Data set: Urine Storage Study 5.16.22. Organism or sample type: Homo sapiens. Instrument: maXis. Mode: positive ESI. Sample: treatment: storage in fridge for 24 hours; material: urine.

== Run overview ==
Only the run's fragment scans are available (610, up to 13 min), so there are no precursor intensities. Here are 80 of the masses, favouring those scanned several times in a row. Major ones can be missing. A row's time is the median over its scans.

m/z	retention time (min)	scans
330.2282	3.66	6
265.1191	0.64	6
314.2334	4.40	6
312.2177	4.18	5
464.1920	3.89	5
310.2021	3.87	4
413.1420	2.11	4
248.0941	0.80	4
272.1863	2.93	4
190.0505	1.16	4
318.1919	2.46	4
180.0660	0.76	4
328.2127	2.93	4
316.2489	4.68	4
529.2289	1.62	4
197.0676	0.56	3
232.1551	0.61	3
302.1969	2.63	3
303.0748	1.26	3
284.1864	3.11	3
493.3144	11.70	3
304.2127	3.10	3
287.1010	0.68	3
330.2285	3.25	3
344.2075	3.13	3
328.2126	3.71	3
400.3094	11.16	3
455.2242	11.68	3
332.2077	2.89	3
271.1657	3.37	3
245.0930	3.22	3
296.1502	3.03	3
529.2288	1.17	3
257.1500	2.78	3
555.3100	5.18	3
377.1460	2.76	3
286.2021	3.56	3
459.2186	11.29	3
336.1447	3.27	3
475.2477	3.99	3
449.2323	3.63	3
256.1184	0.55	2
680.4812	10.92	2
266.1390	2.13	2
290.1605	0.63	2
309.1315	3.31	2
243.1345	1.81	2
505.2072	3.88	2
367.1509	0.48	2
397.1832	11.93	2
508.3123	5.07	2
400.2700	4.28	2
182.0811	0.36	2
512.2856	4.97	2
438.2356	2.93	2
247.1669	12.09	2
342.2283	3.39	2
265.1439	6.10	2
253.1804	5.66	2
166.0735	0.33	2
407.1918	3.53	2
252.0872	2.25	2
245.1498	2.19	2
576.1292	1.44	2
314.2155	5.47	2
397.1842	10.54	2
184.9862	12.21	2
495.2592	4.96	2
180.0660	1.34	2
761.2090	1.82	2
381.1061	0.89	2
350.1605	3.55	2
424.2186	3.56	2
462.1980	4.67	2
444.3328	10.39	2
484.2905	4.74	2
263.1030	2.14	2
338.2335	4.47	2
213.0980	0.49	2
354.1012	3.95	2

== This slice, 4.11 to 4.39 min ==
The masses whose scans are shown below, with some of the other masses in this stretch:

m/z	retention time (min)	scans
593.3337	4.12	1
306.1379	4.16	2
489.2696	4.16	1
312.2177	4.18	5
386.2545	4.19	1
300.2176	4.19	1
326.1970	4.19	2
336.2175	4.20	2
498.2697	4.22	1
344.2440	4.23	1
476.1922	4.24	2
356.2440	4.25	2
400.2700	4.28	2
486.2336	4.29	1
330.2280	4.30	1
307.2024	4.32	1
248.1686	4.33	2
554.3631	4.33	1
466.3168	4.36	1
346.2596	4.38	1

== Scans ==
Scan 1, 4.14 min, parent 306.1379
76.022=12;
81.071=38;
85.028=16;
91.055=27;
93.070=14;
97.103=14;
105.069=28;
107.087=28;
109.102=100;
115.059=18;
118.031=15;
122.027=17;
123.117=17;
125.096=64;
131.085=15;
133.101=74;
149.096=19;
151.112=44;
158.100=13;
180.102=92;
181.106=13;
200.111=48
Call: Ion C13H24NO5S+, likely [M+H]+ of C13H23NO5S; structure open. This scan alone may not settle the call. (p = 0.81).
Annotated peaks: 76.022 = C2H6NS+; 81.071 = C6H9+; 85.028 = C4H5O2+; 91.055 = C7H7+; 93.070 = C7H9+; 105.069 = C8H9+; 107.087 = C8H11+ (loss of C5H13NO5S); 109.102 = C8H13+ (loss of C5H11NO5S); 122.027 = C3H8NO2S+ (loss of C10H16O3); 123.117 = C9H15+ (loss of C4H9NO5S); 125.096 = C8H13O+ (loss of C5H11NO4S); 131.085 = C10H11+; 133.101 = C10H13+; 149.096 = C10H13O+; 151.112 = C10H15O+ (loss of C3H9NO4S); 158.100 = C8H16NS+ (loss of C5H8O5); 180.102 = C10H14NO2+; 200.111 = C10H18NOS+ (loss of C3H6O4)

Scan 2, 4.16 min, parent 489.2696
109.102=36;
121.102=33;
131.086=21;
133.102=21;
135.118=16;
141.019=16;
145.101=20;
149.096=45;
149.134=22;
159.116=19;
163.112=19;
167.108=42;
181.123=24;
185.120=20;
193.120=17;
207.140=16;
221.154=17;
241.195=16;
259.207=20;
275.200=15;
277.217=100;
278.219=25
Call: Ion C24H41O10+, likely [M+H]+ of C24H40O10; structure open. (p = 0.75).
Annotated peaks: 109.102 = C8H13+; 121.102 = C9H13+; 131.086 = C10H11+; 133.102 = C10H13+; 135.118 = C10H15+; 141.019 = C6H5O4+; 145.101 = C11H13+; 149.096 = C10H13O+; 149.134 = C11H17+; 163.112 = C11H15O+; 167.108 = C10H15O2+; 181.123 = C11H17O2+; 221.154 = C14H21O2+; 241.195 = C18H25+; 259.207 = C18H27O+; 277.217 = C18H29O2+

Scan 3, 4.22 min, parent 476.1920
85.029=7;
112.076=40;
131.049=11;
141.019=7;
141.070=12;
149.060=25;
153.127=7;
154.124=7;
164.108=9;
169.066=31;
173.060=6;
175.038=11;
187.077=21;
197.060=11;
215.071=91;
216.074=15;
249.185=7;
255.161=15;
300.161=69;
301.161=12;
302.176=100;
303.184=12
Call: Best ion formula, uncertain: C24H30NO9+. (p = 0.59).
Annotated peaks: 85.029 = C4H5O2+; 112.076 = C6H10NO+; 131.049 = C9H7O+; 141.019 = C6H5O4+; 141.070 = C11H9+; 149.060 = C9H9O2+; 154.124 = C9H16NO+; 164.108 = C10H14NO+; 169.066 = C12H9O+; 173.060 = C11H9O2+; 175.038 = C10H7O3+; 187.077 = C12H11O2+; 197.060 = C13H9O2+; 215.071 = C13H11O3+; 249.185 = C16H25O2+; 302.176 = C18H24NO3+ (loss of C6H6O6); 303.184 = C18H25NO3+•

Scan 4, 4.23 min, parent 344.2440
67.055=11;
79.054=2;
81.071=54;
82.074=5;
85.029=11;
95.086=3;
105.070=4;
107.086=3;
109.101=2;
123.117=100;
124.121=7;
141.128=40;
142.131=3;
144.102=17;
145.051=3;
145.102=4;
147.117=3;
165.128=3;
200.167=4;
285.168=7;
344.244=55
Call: Ion C18H34NO5+, likely [M+H]+ of C18H33NO5; structure open. (p = 0.84).
Annotated peaks: 67.055 = C5H7+; 81.071 = C6H9+; 85.029 = C4H5O2+; 123.117 = C9H15+; 141.128 = C9H17O+; 144.102 = C7H14NO2+; 344.244 = C18H34NO5+ precursor

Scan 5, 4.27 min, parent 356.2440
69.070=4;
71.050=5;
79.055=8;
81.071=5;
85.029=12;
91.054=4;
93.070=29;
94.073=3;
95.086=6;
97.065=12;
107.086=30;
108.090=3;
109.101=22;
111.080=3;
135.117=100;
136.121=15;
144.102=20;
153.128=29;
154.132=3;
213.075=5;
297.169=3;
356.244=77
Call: Ion C19H34NO5+, likely [M+H]+ of C19H33NO5; structure open. (p = 0.71).
Annotated peaks: 69.070 = C5H9+; 79.055 = C6H7+; 81.071 = C6H9+; 85.029 = C4H5O2+; 93.070 = C7H9+; 95.086 = C7H11+; 97.065 = C6H9O+; 107.086 = C8H11+; 109.101 = C8H13+; 135.117 = C10H15+; 144.102 = C7H14NO2+; 153.128 = C10H17O+; 213.075 = C10H13O5+ (loss of C9H21N); 356.244 = C19H34NO5+ precursor

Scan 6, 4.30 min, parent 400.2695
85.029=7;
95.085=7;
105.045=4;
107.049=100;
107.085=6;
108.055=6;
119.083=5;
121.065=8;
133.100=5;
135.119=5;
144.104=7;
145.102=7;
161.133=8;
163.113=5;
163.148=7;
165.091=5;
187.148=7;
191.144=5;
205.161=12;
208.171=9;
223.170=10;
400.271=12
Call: Composition C21H38NO6+; not identified further. This scan alone may not settle the call. (p = 0.98).
Annotated peaks: 85.029 = C4H5O2+; 95.085 = C7H11+; 107.049 = C7H7O+; 107.085 = C8H11+; 121.065 = C8H9O+; 145.102 = C11H13+; 161.133 = C12H17+; 163.113 = C11H15O+; 163.148 = C12H19+; 165.091 = C10H13O2+; 187.148 = C14H19+; 191.144 = C13H19O+; 208.171 = C13H22NO+ (loss of C8H16O5); 223.170 = C14H23O2+ (loss of C7H15NO4); 400.271 = C21H38NO6+ precursor

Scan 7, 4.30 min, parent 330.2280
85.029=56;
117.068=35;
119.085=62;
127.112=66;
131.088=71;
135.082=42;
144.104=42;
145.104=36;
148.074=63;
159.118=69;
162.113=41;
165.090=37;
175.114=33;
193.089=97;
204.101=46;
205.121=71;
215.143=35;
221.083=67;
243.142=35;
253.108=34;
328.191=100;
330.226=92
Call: Best ion formula, uncertain: C17H32NO5+.

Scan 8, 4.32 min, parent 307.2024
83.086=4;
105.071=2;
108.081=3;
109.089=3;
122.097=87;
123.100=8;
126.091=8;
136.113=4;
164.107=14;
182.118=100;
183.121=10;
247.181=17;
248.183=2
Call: Best ion formula, uncertain: C17H27N2O3+. (p = 0.51).
Annotated peaks: 83.086 = C6H11+; 122.097 = C8H12N+ (loss of C9H15NO3); 126.091 = C7H12NO+ (loss of C10H15NO2); 136.113 = C9H14N+ (loss of C8H13NO3); 164.107 = C10H14NO+ (loss of C7H13NO2); 182.118 = C10H16NO2+ (loss of C7H11NO); 247.181 = C15H23N2O+ (loss of C2H4O2)

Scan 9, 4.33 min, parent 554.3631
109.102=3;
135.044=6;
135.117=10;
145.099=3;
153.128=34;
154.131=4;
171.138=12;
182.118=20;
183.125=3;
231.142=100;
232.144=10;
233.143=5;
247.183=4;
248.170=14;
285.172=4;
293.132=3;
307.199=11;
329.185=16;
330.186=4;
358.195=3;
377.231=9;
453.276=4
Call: By mass alone: 153.128 C10H17O+, 135.117 C10H15+. No formula scored well. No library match.

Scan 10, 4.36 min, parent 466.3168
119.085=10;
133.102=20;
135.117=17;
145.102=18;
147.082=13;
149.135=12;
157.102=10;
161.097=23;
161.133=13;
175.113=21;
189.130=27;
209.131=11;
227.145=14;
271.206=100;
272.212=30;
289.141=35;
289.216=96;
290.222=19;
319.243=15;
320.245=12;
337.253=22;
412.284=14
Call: Best ion formula, uncertain: C26H44NO6+. (p = 0.76).
Annotated peaks: 119.085 = C9H11+; 133.102 = C10H13+; 135.117 = C10H15+; 145.102 = C11H13+; 147.082 = C10H11O+; 157.102 = C12H13+; 161.097 = C11H13O+; 161.133 = C12H17+; 271.206 = C19H27O+ (loss of C7H17NO5); 289.216 = C19H29O2+ (loss of C7H15NO4); 319.243 = C24H31+; 337.253 = C24H33O+; 412.284 = C23H40O6+•

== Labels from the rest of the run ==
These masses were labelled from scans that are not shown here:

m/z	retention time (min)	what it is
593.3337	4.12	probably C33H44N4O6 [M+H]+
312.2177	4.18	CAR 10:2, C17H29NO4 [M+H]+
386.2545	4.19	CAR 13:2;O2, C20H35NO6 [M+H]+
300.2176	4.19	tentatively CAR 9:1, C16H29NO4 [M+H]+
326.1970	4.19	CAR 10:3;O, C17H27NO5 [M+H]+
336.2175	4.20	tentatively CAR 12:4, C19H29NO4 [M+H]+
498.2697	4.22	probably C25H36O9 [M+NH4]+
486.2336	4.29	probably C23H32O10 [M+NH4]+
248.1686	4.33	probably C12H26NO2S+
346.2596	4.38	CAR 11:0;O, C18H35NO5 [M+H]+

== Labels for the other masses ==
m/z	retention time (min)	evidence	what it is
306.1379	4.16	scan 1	probably C13H23NO5S [M+H]+
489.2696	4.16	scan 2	probably C24H40O10 [M+H]+
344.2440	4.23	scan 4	probably C18H33NO5 [M+H]+
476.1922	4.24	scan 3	tentatively C24H30NO9+
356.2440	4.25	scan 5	probably C19H33NO5 [M+H]+
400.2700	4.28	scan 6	probably C21H38NO6+
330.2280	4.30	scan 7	tentatively C17H32NO5+
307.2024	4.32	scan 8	tentatively C17H27N2O3+
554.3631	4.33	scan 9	not assigned
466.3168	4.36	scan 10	tentatively C26H44NO6+